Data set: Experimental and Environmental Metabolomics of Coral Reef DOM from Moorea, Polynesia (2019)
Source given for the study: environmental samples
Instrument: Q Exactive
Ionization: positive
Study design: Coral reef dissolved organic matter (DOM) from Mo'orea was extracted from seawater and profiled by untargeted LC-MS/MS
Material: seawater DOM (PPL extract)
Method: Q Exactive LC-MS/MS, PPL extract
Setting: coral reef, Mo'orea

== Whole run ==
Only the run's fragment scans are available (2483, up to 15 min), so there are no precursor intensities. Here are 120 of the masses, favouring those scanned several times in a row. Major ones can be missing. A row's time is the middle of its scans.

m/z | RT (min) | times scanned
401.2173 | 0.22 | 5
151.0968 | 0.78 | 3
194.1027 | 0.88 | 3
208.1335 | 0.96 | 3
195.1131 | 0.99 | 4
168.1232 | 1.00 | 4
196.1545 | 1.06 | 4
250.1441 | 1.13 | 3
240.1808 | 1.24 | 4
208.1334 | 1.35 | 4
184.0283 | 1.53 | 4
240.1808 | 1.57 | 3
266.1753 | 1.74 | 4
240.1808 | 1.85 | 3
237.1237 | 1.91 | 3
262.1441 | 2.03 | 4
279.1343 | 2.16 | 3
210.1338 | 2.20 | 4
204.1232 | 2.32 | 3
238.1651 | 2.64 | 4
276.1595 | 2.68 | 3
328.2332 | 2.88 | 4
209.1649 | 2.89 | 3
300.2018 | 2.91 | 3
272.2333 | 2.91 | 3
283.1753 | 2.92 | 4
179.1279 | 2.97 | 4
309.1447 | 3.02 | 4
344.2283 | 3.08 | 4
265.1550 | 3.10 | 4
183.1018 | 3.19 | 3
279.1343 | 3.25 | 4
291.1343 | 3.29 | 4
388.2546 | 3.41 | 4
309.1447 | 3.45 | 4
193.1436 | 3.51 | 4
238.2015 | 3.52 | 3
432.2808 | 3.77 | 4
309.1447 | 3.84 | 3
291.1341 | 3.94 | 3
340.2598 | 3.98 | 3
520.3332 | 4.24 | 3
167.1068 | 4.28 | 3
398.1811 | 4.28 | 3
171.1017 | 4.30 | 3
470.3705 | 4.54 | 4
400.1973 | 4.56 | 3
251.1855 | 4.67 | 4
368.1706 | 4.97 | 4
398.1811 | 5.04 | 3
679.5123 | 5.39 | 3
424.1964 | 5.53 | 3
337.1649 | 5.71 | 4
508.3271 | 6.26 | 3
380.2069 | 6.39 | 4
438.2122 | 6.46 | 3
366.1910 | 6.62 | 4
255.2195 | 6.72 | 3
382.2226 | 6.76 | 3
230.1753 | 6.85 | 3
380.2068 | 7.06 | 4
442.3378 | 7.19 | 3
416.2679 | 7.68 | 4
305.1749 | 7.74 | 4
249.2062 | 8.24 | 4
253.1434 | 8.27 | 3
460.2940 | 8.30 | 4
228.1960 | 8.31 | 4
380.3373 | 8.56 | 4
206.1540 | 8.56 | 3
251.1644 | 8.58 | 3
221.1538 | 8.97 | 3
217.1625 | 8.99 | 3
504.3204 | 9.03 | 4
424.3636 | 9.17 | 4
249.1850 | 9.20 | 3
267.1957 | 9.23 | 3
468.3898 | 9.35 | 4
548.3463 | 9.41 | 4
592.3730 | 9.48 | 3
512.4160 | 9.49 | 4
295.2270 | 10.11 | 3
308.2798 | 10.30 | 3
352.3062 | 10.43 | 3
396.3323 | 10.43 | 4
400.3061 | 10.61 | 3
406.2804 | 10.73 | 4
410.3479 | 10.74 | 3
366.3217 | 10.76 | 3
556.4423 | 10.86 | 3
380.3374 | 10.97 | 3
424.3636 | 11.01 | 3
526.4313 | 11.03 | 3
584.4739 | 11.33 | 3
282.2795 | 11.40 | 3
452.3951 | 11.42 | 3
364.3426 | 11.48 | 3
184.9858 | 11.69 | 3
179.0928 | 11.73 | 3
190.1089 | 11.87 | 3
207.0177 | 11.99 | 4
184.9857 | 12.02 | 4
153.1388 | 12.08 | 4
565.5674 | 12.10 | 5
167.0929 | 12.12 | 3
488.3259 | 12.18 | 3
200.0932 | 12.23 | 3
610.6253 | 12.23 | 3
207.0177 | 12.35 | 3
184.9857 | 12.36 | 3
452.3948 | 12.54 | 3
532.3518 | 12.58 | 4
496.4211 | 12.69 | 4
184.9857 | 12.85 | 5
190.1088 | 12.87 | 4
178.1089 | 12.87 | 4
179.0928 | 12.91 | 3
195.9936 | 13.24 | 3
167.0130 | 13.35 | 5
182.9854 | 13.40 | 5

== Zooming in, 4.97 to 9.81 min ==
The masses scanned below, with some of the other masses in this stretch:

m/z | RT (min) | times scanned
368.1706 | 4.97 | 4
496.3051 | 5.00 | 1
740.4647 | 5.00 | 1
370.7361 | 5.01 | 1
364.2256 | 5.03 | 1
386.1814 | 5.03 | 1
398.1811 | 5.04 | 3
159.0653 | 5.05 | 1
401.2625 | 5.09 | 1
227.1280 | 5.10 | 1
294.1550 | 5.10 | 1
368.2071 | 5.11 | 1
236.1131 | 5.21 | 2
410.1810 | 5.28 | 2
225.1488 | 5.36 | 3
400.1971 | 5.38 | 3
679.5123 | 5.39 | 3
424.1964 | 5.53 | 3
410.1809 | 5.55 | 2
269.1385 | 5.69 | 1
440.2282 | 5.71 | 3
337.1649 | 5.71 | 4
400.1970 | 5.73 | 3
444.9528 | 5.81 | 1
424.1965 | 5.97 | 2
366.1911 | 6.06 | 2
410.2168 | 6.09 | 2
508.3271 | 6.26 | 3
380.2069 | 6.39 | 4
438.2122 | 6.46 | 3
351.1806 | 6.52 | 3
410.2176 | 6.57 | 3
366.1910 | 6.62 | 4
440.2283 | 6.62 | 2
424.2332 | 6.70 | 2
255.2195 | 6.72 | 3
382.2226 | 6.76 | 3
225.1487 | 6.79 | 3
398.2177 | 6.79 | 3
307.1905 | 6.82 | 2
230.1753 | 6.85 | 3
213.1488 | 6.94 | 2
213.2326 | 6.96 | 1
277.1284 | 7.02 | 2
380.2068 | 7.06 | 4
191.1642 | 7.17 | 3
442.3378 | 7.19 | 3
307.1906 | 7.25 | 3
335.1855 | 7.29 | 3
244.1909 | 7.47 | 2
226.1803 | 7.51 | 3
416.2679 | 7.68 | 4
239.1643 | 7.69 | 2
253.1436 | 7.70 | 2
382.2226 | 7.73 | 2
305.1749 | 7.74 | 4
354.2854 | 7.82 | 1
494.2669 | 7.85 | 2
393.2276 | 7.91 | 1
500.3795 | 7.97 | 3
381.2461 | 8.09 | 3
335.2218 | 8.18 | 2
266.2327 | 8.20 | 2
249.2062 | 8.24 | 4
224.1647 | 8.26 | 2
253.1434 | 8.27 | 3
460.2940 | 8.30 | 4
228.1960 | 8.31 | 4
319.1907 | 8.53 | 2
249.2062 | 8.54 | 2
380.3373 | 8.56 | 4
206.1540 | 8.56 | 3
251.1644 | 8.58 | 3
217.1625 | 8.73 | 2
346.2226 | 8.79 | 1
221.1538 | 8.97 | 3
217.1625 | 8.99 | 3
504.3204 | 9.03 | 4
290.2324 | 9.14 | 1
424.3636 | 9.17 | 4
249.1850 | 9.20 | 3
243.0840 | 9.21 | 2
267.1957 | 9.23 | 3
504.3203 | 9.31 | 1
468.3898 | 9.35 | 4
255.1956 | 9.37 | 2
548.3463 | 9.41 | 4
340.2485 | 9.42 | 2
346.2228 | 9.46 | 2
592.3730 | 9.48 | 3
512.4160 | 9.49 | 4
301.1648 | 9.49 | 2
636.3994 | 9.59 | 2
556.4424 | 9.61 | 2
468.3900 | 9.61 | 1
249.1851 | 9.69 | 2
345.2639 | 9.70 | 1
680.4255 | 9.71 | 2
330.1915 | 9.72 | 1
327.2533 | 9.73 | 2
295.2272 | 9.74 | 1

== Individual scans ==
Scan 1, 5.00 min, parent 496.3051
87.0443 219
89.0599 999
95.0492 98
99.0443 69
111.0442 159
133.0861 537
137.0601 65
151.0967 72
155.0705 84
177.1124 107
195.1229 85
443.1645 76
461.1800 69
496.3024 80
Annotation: Small ions: 155.0705 C8H11O3+, 151.0967 C6H15O4+, 137.0601 C8H9O2+, 133.0861 C6H13O3+, 111.0442 C6H7O2+, 99.0443 C5H7O2+, 95.0492 C6H7O+, 89.0599 C4H9O2+, 87.0443 C4H7O2+. Tentative formulas, best first: C23H47NO8P+, score 0.08.

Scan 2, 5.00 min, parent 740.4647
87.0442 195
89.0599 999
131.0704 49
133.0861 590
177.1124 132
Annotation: Likely HO-PEG16-OH, OCCOCCOCCOCCOCCOCCOCCOCCOCCOCCOCCOCCOCCOCCOCCOCCO (C32H66O17, [M+NH4]+).
Ranked candidates for C32H66O17 [M+NH4]+: HO-PEG16-OH, OCCOCCOCCOCCOCCOCCOCCOCCOCCOCCOCCOCCOCCOCCOCCOCCO (0.84); something else (0.16)
Peak formulas, by exact mass: 87.0442 C4H7O2+; 89.0599 C4H9O2+ (piece *CCOCCO); 131.0704 C6H11O3+; 133.0861 C6H13O3+ (piece *CCOCCOCCO); 177.1124 C8H17O4+ (piece *CCOCCOCCOCCO)

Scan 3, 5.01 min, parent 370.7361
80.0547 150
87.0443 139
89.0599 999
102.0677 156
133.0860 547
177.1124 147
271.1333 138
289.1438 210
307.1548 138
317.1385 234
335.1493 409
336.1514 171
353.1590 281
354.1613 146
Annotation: Small ions: 133.0860 C6H13O3+, 89.0599 C4H9O2+, 87.0443 C4H7O2+.

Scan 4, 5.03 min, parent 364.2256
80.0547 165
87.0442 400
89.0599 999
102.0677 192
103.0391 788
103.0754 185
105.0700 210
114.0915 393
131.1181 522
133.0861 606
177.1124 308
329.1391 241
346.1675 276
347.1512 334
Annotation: Small ions: 133.0861 C6H13O3+, 131.1181 C6H15N2O+, 114.0915 C6H12NO+, 105.0700 C8H9+, 103.0754 C5H11O2+, 103.0391 C4H7O3+, 89.0599 C4H9O2+, 87.0442 C4H7O2+.

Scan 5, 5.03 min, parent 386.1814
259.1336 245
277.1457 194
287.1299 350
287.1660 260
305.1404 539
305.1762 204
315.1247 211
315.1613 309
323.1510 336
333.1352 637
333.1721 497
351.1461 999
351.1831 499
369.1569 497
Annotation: Ion formula C18H28NO8+; adduct and structure open. This scan alone may not settle the call.

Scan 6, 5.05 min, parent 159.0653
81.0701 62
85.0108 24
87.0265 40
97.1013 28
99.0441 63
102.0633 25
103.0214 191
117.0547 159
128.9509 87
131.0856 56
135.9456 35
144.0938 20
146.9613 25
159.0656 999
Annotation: Ion C7H11O4+, likely [M+H]+ of C7H10O4; structure open.

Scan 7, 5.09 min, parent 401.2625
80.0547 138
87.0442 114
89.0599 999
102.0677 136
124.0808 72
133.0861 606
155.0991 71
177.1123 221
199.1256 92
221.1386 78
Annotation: Small ions: 133.0861 C6H13O3+, 89.0599 C4H9O2+, 87.0442 C4H7O2+.

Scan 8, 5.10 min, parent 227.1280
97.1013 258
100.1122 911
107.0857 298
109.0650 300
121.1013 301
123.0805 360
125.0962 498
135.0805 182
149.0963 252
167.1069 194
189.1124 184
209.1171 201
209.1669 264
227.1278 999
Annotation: Ion C12H19O4+, likely [M+H]+ of C12H18O4; structure open.
Peak formulas, by exact mass: 97.1013 C7H13+ loss of C5H6O4; 107.0857 C8H11+ loss of C4H8O4; 109.0650 C7H9O+ loss of C5H10O3; 123.0805 C8H11O+ loss of C4H8O3; 125.0962 C8H13O+ loss of C4H6O3; 135.0805 C9H11O+ loss of C3H8O3; 149.0963 C10H13O+ loss of C2H6O3; 167.1069 C10H15O2+ loss of C2H4O2; 189.1124 C9H17O4+ loss of C3H2; 209.1171 C12H17O3+ loss of H2O; 227.1278 C12H19O4+ precursor

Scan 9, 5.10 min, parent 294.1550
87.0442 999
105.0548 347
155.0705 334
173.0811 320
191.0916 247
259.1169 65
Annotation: Tentatively 3R-[3R-(3R-Hydroxybutyryloxy)-butyryloxy)buteric acid, CC(O)CC(=O)OC(C)CC(=O)OC(C)CC(=O)O (C12H20O7, [M+NH4]+).
Ranked candidates for C12H20O7 [M+NH4]+: 3R-[3R-(3R-Hydroxybutyryloxy)-butyryloxy)buteric acid, CC(O)CC(=O)OC(C)CC(=O)OC(C)CC(=O)O (0.70); something else (0.30)
Peak formulas, by exact mass: 87.0442 C4H7O2+; 105.0548 C4H9O3+ loss of C8H15NO4; 155.0705 C8H11O3+; 173.0811 C8H13O4+ loss of C4H11NO3; 191.0916 C8H15O5+ loss of C4H9NO2

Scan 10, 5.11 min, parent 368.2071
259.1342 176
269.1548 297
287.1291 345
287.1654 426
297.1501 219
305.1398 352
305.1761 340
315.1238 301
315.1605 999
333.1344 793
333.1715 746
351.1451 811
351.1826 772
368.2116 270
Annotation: Ion C19H30NO6+, likely [M+NH4]+ of C19H26O6; structure open.

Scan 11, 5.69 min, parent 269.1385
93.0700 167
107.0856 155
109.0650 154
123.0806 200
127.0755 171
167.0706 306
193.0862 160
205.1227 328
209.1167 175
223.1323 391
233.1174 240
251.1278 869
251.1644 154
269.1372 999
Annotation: Ion C14H21O5+, likely [M+H]+ of C14H20O5; structure open.
Peak formulas, by exact mass: 93.0700 C7H9+ loss of C7H12O5; 107.0856 C8H11+ loss of C6H10O5; 109.0650 C7H9O+ loss of C7H12O4; 123.0806 C8H11O+ loss of C6H10O4; 127.0755 C7H11O2+ loss of C7H10O3; 167.0706 C9H11O3+ loss of C5H10O2; 193.0862 C11H13O3+ loss of C3H8O2; 205.1227 C13H17O2+ loss of CH2O2 + H2O; 209.1167 C12H17O3+ loss of C2H4O2; 223.1323 C13H19O3+ loss of CH2O2; 233.1174 C14H17O3+ loss of 2 H2O; 251.1278 C14H19O4+ loss of H2O; 269.1372 C14H21O5+ precursor

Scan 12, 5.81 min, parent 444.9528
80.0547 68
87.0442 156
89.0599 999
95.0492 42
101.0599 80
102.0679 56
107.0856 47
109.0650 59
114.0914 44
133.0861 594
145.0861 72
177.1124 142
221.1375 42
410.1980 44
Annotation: Small ions: 145.0861 C7H13O3+, 133.0861 C6H13O3+, 109.0650 C7H9O+, 101.0599 C5H9O2+, 89.0599 C4H9O2+, 87.0442 C4H7O2+.

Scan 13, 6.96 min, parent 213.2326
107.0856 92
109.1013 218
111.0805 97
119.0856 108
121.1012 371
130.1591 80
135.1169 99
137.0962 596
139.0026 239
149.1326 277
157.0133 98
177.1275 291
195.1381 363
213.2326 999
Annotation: Small ions: 130.1591 C8H20N+.

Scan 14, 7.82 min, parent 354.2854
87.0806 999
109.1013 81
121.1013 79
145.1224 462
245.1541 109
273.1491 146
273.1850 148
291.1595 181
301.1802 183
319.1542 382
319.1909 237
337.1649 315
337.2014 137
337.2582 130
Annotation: Ion C17H40NO6+, likely [M+NH4]+ of C17H36O6; structure open. Much of the strong signal is not assigned to this ion.

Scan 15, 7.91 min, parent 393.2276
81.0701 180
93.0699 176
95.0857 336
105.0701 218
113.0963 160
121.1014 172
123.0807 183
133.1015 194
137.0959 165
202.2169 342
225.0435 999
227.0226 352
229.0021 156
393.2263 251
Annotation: Best ion formula, uncertain: C22H33O6+.
Peak formulas, by exact mass: 81.0701 C6H9+; 93.0699 C7H9+; 95.0857 C7H11+; 105.0701 C8H9+; 113.0963 C7H13O+; 123.0807 C8H11O+; 133.1015 C10H13+; 137.0959 C9H13O+; 393.2263 C22H33O6+ precursor

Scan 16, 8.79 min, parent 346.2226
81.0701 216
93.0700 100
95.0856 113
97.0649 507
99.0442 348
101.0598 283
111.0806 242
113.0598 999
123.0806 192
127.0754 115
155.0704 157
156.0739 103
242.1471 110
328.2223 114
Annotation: Ion C17H32NO6+, likely [M+NH4]+ of C17H28O6; structure open.
Peak formulas, by exact mass: 81.0701 C6H9+; 93.0700 C7H9+; 95.0856 C7H11+; 97.0649 C6H9O+; 99.0442 C5H7O2+; 101.0598 C5H9O2+; 111.0806 C7H11O+; 113.0598 C6H9O2+; 123.0806 C8H11O+; 127.0754 C7H11O2+; 155.0704 C8H11O3+ loss of C9H21NO3

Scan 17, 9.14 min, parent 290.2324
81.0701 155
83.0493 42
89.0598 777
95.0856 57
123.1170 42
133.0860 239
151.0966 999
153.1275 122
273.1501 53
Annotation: Tentative formulas, best first: C15H32NO4+, score 0.54. If C15H32NO4+: assigned ions: 153.1275 C10H17O+, 151.0966 C6H15O4+, 123.1170 C9H15+, 95.0856 C7H11+, 83.0493 C5H7O+, 81.0701 C6H9+.

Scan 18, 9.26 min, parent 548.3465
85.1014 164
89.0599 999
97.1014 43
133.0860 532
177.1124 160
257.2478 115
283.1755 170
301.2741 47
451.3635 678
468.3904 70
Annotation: [M+NH4]+ of C24H50O10S; a weak lead is CCCCCCCCCCCCOCCOCCOCCOCCOCCOCCOS(=O)(=O)O or something close to it.
Peak formulas, by exact mass: 85.1014 C6H13+; 89.0599 C4H9O2+; 97.1014 C7H13+; 133.0860 C6H13O3+; 177.1124 C8H17O4+; 257.2478 C16H33O2+; 283.1755 C12H27O7+; 301.2741 C18H37O3+; 451.3635 C24H51O7+ loss of H3NO3S

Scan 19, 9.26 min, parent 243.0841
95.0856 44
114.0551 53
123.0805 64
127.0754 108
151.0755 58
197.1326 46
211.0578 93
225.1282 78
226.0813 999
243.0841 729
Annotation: Ion C15H15OS+, likely [M+H]+ of C15H14OS; structure open.
Ranked candidates for C15H14OS [M+H]+: 9,9-dimethylthioxanthene 10-oxide, CC1(C)c2ccccc2S(=O)c2ccccc21 (0.10); 2,7-dimethyl-9H-thioxanthene 10-oxide, Cc1ccc2c(c1)Cc1cc(C)ccc1S2=O (0.07); 2-ethyl-8-methyldibenzothiophene 5-oxide, CCc1ccc2c(c1)-c1cc(C)ccc1S2=O (0.04); 1,2-dimethyl-9H-thioxanthene 10-oxide, Cc1ccc2c(c1C)Cc1ccccc1S2=O (0.04); something else (0.75)
Peak formulas, by exact mass: 95.0856 C7H11+ loss of C8H4OS; 123.0805 C8H11O+ loss of C7H4S; 211.0578 C14H11S+ loss of CH4O; 226.0813 C15H14S+•; 243.0841 C15H15OS+ precursor

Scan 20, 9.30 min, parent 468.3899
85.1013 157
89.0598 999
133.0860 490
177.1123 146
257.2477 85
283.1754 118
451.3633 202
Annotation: Ion C24H54NO7+, likely [M+NH4]+ of C24H50O7; structure open.
Ranked candidates for C24H50O7 [M+NH4]+: Hexaethylene glycol monododecyl ether, CCCCCCCCCCCCOCCOCCOCCOCCOCCOCCO (0.38); CCCCCCCCCCC(C)OCCOCCOCCOCCOCCOCCO (in silico) (0.05); something else (0.57)
Peak formulas, by exact mass: 85.1013 C6H13+; 257.2477 C16H33O2+; 283.1754 C12H27O7+ loss of C12H27N; 451.3633 C24H51O7+ loss of NH3

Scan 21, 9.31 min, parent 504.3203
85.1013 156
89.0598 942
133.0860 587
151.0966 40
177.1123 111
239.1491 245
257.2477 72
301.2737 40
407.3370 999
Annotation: [M+NH4]+ of C22H46O9S; probably C12-alkyl-5-ethoxy-sulfate, CCCCCCCCCCCCOCCOCCOCCOCCOCCOS(=O)(=O)O or a near isomer.
Peak formulas, by exact mass: 85.1013 C6H13+; 89.0598 C4H9O2+; 133.0860 C6H13O3+; 151.0966 C6H15O4+; 177.1123 C8H17O4+; 239.1491 C10H23O6+; 257.2477 C16H33O2+; 301.2737 C18H37O3+; 407.3370 C22H47O6+ loss of H3NO3S

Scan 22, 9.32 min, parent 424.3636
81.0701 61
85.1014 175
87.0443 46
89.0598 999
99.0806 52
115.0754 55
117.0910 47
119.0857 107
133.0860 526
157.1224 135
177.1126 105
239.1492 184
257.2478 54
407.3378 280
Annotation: [M+NH4]+ of C22H46O6; probably Laureth-5, CCCCCCCCCCCCOCCOCCOCCOCCOCCO or a near isomer.
Peak formulas, by exact mass: 81.0701 C6H9+; 85.1014 C6H13+; 87.0443 C4H7O2+; 99.0806 C6H11O+; 115.0754 C6H11O2+; 117.0910 C6H13O2+; 119.0857 C9H11+; 157.1224 C9H17O2+; 239.1492 C10H23O6+ loss of C12H27N; 407.3378 C22H47O6+ loss of NH3

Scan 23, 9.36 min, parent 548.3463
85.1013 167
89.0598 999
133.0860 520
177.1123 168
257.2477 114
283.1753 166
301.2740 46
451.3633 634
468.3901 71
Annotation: [M+NH4]+ of C24H50O10S; a weak lead is CCCCCCCCCCCCOCCOCCOCCOCCOCCOCCOS(=O)(=O)O or something close to it.
Peak formulas, by exact mass: 85.1013 C6H13+; 89.0598 C4H9O2+; 133.0860 C6H13O3+; 177.1123 C8H17O4+; 257.2477 C16H33O2+; 283.1753 C12H27O7+; 301.2740 C18H37O3+; 451.3633 C24H51O7+ loss of H3NO3S

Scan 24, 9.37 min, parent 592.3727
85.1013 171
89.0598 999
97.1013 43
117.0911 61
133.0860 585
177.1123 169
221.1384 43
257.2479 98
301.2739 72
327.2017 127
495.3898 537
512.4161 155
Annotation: [M+NH4]+ of C26H54O11S; a weak lead is CCCCCCCCCCCCOCCOCCOCCOCCOCCOCCOCCOS(=O)(=O)O or something close to it.
Peak formulas, by exact mass: 85.1013 C6H13+; 89.0598 C4H9O2+; 97.1013 C7H13+; 117.0911 C6H13O2+; 133.0860 C6H13O3+; 177.1123 C8H17O4+; 221.1384 C10H21O5+; 257.2479 C16H33O2+; 301.2739 C18H37O3+; 327.2017 C14H31O8+; 495.3898 C26H55O8+ loss of H3NO3S

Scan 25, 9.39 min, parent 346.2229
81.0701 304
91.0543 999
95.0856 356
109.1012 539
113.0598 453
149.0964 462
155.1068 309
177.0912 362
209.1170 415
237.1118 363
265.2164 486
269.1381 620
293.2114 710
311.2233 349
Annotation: Ion formula C17H32NO6+; adduct and structure open. This scan alone may not settle the call.
Peak formulas, by exact mass: 81.0701 C6H9+; 91.0543 C7H7+; 95.0856 C7H11+; 109.1012 C8H13+; 113.0598 C6H9O2+; 149.0964 C10H13O+; 155.1068 C9H15O2+ loss of C8H17NO4; 177.0912 C11H13O2+; 269.1381 C14H21O5+

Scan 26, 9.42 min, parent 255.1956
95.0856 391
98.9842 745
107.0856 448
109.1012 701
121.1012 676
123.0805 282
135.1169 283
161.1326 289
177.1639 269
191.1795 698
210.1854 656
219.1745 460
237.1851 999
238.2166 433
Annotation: Ion C15H27O3+, likely [M+H]+ of C15H26O3; structure open.
Peak formulas, by exact mass: 95.0856 C7H11+ loss of C8H16O3; 107.0856 C8H11+ loss of C7H16O3; 109.1012 C8H13+ loss of C7H14O3; 123.0805 C8H11O+ loss of C7H16O2; 135.1169 C10H15+ loss of C5H12O3; 161.1326 C12H17+; 177.1639 C13H21+ loss of C2H6O3; 191.1795 C14H23+ loss of CH2O2 + H2O; 219.1745 C15H23O+ loss of 2 H2O; 237.1851 C15H25O2+ loss of H2O

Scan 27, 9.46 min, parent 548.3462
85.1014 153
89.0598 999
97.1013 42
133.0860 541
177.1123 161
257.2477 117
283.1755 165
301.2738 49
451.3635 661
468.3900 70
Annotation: [M+NH4]+ of C24H50O10S; a weak lead is CCCCCCCCCCCCOCCOCCOCCOCCOCCOCCOS(=O)(=O)O or something close to it. Class: Organic sulfuric acids and derivatives.
Peak formulas, by exact mass: 85.1014 C6H13+; 89.0598 C4H9O2+; 97.1013 C7H13+; 133.0860 C6H13O3+; 177.1123 C8H17O4+; 257.2477 C16H33O2+; 283.1755 C12H27O7+; 301.2738 C18H37O3+; 451.3635 C24H51O7+ loss of H3NO3S

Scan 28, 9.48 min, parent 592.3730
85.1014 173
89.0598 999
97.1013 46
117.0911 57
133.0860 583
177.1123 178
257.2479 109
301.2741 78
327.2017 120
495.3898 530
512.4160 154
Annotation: [M+NH4]+ of C26H54O11S; a weak lead is CCCCCCCCCCCCOCCOCCOCCOCCOCCOCCOCCOS(=O)(=O)O or something close to it.
Peak formulas, by exact mass: 85.1014 C6H13+; 89.0598 C4H9O2+; 97.1013 C7H13+; 117.0911 C6H13O2+; 133.0860 C6H13O3+; 177.1123 C8H17O4+; 257.2479 C16H33O2+; 301.2741 C18H37O3+; 327.2017 C14H31O8+; 495.3898 C26H55O8+ loss of H3NO3S

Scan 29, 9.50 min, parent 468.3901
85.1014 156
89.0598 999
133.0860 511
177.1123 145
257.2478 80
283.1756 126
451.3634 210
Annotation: Ion C24H54NO7+, likely [M+NH4]+ of C24H50O7; structure open.
Ranked candidates for C24H50O7 [M+NH4]+: Hexaethylene glycol monododecyl ether, CCCCCCCCCCCCOCCOCCOCCOCCOCCOCCO (0.38); CCCCCCCCCCC(C)OCCOCCOCCOCCOCCOCCO (in silico) (0.05); something else (0.57)
Peak formulas, by exact mass: 85.1014 C6H13+; 257.2478 C16H33O2+; 283.1756 C12H27O7+ loss of C12H27N; 451.3634 C24H51O7+ loss of NH3

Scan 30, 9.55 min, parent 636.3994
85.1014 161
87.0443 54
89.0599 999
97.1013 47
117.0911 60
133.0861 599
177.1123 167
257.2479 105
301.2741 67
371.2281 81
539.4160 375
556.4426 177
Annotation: [M+NH4]+ of C28H58O12S; probably CCCCCCCCCCCCOCCOCCOCCOCCOCCOCCOCCOCCOS(=O)(=O)O or a near isomer.
Peak formulas, by exact mass: 85.1014 C6H13+; 87.0443 C4H7O2+; 89.0599 C4H9O2+; 97.1013 C7H13+; 117.0911 C6H13O2+; 133.0861 C6H13O3+; 177.1123 C8H17O4+; 257.2479 C16H33O2+; 301.2741 C18H37O3+; 371.2281 C16H35O9+; 539.4160 C28H59O9+ loss of H3NO3S

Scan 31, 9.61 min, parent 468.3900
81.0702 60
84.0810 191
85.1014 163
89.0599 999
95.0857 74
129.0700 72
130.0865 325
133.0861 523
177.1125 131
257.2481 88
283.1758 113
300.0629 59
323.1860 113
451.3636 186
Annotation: Best ion formula, uncertain: C24H54NO7+.
Peak formulas, by exact mass: 81.0702 C6H9+; 85.1014 C6H13+; 95.0857 C7H11+; 129.0700 C10H9+; 257.2481 C16H33O2+; 283.1758 C12H27O7+ loss of C12H27N; 451.3636 C24H51O7+ loss of NH3

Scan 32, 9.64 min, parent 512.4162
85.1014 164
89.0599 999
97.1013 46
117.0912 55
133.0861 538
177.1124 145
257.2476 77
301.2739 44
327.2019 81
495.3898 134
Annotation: [M+NH4]+ of C26H54O8; probably Dodecylheptaglycol, CCCCCCCCCCCCOCCOCCOCCOCCOCCOCCOCCO or a near isomer.
Peak formulas, by exact mass: 85.1014 C6H13+; 89.0599 C4H9O2+; 97.1013 C7H13+; 117.0912 C6H13O2+; 133.0861 C6H13O3+; 177.1124 C8H17O4+; 257.2476 C16H33O2+; 327.2019 C14H31O8+ loss of C12H27N; 495.3898 C26H55O8+ loss of NH3

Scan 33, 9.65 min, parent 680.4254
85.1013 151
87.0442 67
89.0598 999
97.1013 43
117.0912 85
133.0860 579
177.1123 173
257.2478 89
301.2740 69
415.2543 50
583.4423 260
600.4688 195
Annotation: [M+NH4]+ of C30H62O13S; a weak lead is CCCCCCCCCCCCOCCOCCOCCOCCOCCOCCOCCOCCOCCOS(=O)(=O)O or something close to it.
Peak formulas, by exact mass: 85.1013 C6H13+; 87.0442 C4H7O2+; 89.0598 C4H9O2+; 97.1013 C7H13+; 117.0912 C6H13O2+; 133.0860 C6H13O3+; 177.1123 C8H17O4+; 257.2478 C16H33O2+; 301.2740 C18H37O3+; 415.2543 C18H39O10+; 583.4423 C30H63O10+ loss of H3NO3S

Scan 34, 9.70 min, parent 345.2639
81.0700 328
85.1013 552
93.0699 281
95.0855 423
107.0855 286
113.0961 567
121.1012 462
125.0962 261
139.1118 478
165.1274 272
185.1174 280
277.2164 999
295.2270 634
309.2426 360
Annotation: Tentatively the lipid FA 18:1;O3 methyl ester (C19H36O5, [M+H]+).
Peak formulas, by exact mass: 81.0700 C6H9+; 85.1013 C6H13+; 93.0699 C7H9+; 95.0855 C7H11+; 107.0855 C8H11+; 113.0961 C7H13O+; 125.0962 C8H13O+; 139.1118 C9H15O+; 165.1274 C11H17O+; 185.1174 C10H17O3+ loss of C9H20O2; 277.2164 C18H29O2+; 295.2270 C18H31O3+; 309.2426 C19H33O3+ loss of 2 H2O

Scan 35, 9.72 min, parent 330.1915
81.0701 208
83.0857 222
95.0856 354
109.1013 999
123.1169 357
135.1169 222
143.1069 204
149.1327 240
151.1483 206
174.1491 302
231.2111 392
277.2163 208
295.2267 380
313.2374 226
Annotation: Ion C16H28NO6+, likely [M+H]+ of C16H27NO6; structure open.
Ranked candidates for C16H27NO6 [M+H]+: Gabapentin enacarbil, CC(OC(=O)NCC1(CC(=O)O)CCCCC1)OC(=O)C(C)C (0.24); something else (0.76)
Peak formulas, by exact mass: 81.0701 C6H9+; 83.0857 C6H11+; 95.0856 C7H11+; 109.1013 C8H13+; 123.1169 C9H15+; 135.1169 C10H15+ loss of C6H13NO6; 143.1069 C8H15O2+ loss of C8H13NO4; 149.1327 C11H17+ loss of C5H11NO6; 151.1483 C11H19+ loss of C5H9NO6; 174.1491 C9H20NO2+ loss of C7H8O4

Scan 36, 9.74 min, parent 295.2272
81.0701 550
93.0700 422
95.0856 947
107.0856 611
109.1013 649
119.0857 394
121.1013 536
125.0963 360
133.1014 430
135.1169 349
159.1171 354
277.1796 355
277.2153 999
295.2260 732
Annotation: Ion formula C18H31O3+; adduct and structure open.
Peak formulas, by exact mass: 81.0701 C6H9+; 93.0700 C7H9+; 95.0856 C7H11+; 107.0856 C8H11+ loss of C10H20O3; 109.1013 C8H13+ loss of C10H18O3; 119.0857 C9H11+ loss of C9H20O3; 125.0963 C8H13O+ loss of C10H18O2; 133.1014 C10H13+ loss of C8H18O3; 135.1169 C10H15+ loss of C8H16O3; 159.1171 C12H15+; 295.2260 C18H31O3+ precursor

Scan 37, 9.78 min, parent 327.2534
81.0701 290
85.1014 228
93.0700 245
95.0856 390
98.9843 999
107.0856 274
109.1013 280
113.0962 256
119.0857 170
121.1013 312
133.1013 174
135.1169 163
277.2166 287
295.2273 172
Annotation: Elutes with scan 34, and the two masses fit one molecule, C19H36O5, as [M+H]+ there and [M+H-H2O]+ here. The ion is then C19H35O4+.
Peak formulas, by exact mass: 81.0701 C6H9+; 85.1014 C6H13+; 93.0700 C7H9+; 95.0856 C7H11+; 107.0856 C8H11+; 109.1013 C8H13+; 113.0962 C7H13O+; 119.0857 C9H11+; 133.1013 C10H13+; 135.1169 C10H15+ loss of C9H20O4; 277.2166 C18H29O2+; 295.2273 C18H31O3+ loss of CH4O

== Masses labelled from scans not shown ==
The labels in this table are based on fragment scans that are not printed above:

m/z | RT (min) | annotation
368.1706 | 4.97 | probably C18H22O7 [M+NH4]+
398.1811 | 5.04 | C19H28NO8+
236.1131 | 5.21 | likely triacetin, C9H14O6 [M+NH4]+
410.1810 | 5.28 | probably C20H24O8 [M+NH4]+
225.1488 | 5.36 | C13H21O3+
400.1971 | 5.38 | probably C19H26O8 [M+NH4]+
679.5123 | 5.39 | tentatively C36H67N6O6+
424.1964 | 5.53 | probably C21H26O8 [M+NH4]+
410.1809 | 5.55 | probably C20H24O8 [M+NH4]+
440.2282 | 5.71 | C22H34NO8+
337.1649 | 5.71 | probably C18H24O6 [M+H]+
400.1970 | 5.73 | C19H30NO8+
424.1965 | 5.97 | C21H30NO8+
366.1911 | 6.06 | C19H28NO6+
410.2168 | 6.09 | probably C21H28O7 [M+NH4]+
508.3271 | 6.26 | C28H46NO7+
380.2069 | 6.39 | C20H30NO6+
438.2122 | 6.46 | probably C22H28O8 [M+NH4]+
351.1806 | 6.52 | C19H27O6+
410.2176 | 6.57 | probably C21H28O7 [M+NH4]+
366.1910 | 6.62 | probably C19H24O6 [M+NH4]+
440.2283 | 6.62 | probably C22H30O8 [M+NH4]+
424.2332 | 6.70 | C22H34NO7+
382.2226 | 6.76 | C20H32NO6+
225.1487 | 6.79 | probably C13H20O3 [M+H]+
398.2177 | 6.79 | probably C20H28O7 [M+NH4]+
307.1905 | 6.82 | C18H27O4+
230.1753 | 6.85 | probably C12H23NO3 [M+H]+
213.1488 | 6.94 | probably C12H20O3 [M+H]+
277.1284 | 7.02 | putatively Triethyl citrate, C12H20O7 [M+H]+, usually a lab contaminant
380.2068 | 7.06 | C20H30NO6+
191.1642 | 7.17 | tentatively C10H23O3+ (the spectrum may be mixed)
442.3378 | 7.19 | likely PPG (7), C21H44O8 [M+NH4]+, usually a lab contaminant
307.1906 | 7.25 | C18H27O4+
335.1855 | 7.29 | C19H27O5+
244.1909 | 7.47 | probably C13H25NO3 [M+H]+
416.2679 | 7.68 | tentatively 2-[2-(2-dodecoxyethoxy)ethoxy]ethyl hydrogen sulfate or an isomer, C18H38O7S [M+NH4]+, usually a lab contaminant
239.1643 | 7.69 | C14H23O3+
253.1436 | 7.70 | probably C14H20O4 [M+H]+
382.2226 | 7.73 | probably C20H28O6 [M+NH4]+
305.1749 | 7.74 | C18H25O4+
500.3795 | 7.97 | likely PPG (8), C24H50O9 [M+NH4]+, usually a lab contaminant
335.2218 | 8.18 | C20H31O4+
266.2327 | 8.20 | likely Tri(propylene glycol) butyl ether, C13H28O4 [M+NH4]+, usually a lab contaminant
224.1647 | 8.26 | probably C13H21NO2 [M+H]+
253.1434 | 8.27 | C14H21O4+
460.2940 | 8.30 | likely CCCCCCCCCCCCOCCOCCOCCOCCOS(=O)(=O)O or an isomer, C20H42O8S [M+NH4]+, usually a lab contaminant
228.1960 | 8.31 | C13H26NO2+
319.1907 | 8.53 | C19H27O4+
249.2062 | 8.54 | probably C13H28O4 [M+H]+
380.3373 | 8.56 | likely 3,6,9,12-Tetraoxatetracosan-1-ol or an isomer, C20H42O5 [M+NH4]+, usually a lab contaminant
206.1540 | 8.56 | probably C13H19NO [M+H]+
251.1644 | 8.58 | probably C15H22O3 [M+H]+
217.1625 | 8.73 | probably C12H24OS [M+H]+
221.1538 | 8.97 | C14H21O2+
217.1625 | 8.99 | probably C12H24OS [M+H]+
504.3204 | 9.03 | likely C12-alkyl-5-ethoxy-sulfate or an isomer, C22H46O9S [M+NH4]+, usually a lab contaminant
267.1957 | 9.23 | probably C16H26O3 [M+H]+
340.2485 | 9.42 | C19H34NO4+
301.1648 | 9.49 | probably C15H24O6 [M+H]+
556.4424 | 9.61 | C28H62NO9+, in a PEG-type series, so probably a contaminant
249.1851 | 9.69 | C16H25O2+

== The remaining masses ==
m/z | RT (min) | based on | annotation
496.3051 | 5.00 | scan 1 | unlabelled
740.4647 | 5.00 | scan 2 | likely HO-PEG16-OH, C32H66O17 [M+NH4]+, usually a lab contaminant
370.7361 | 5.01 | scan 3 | unlabelled
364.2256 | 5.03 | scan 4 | unlabelled
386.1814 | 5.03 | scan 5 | probably C18H28NO8+
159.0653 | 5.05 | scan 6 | probably C7H10O4 [M+H]+
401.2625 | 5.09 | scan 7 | unlabelled
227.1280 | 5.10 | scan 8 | probably C12H18O4 [M+H]+
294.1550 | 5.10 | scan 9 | tentatively 3R-[3R-(3R-Hydroxybutyryloxy)-butyryloxy)buteric acid, C12H20O7 [M+NH4]+
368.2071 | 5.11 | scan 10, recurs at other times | probably C19H26O6 [M+NH4]+ (perhaps background, or a peak's tail)
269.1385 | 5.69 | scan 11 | probably C14H20O5 [M+H]+
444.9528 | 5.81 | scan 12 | unlabelled
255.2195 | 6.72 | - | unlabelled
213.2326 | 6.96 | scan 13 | unlabelled
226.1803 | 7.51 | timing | probably [M+H-H2O]+ of the molecule that gives 244.1909 (C13H25NO3)
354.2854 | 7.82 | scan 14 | probably C17H36O6 [M+NH4]+ (the spectrum may be mixed)
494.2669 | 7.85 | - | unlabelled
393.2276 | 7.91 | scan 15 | tentatively C22H33O6+
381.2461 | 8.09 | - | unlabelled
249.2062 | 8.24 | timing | probably [M+H]+ of the molecule that gives 266.2327 (likely Tri(propylene glycol) butyl ether), usually a lab contaminant
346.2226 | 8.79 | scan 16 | probably C17H28O6 [M+NH4]+
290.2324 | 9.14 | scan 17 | unlabelled
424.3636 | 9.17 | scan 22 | likely Laureth-5 or an isomer, C22H46O6 [M+NH4]+, usually a lab contaminant
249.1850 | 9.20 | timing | probably [M+H-H2O]+ of the molecule that gives 267.1957 (C16H26O3)
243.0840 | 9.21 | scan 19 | probably C15H14OS [M+H]+
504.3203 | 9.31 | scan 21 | likely C12-alkyl-5-ethoxy-sulfate or an isomer, C22H46O9S [M+NH4]+, usually a lab contaminant
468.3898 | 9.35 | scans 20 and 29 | probably C24H50O7 [M+NH4]+, in a PEG-type series, so probably a contaminant
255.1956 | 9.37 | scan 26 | probably C15H26O3 [M+H]+
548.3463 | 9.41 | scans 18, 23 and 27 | tentatively CCCCCCCCCCCCOCCOCCOCCOCCOCCOCCOS(=O)(=O)O or an isomer, C24H50O10S [M+NH4]+, usually a lab contaminant
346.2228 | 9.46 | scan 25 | probably C17H32NO6+
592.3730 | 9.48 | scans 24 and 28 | tentatively CCCCCCCCCCCCOCCOCCOCCOCCOCCOCCOCCOS(=O)(=O)O or an isomer, C26H54O11S [M+NH4]+, usually a lab contaminant
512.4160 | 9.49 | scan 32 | likely Dodecylheptaglycol or an isomer, C26H54O8 [M+NH4]+, usually a lab contaminant
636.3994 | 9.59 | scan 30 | likely CCCCCCCCCCCCOCCOCCOCCOCCOCCOCCOCCOCCOS(=O)(=O)O or an isomer, C28H58O12S [M+NH4]+, usually a lab contaminant
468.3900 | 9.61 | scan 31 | tentatively C24H54NO7+, in a PEG-type series, so probably a contaminant
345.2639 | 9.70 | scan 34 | tentatively FA 18:1;O3 methyl ester, C19H36O5 [M+H]+
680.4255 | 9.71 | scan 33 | tentatively CCCCCCCCCCCCOCCOCCOCCOCCOCCOCCOCCOCCOCCOS(=O)(=O)O or an isomer, C30H62O13S [M+NH4]+, usually a lab contaminant
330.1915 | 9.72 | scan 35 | probably C16H27NO6 [M+H]+
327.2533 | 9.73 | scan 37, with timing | probably [M+H-H2O]+ of the molecule that gives 345.2639 (tentatively FA 18:1;O3 methyl ester)
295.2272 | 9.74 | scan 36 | C18H31O3+

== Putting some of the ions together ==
- At 7.47 min, 2 masses probably come from one molecule, C13H25NO3: 244.1909 [M+H]+ and 226.1803 [M+H-H2O]+.
- At 8.20 min, 2 masses probably come from one molecule, likely Tri(propylene glycol) butyl ether (C13H28O4), usually a lab contaminant: 266.2327 [M+NH4]+ and 249.2062 [M+H]+.
- At 9.23 min, 2 masses probably come from one molecule, C16H26O3: 267.1957 [M+H]+ and 249.1850 [M+H-H2O]+.
- At 9.70 min, 2 masses probably come from one molecule, tentatively FA 18:1;O3 methyl ester (C19H36O5): 345.2639 [M+H]+ and 327.2533 [M+H-H2O]+.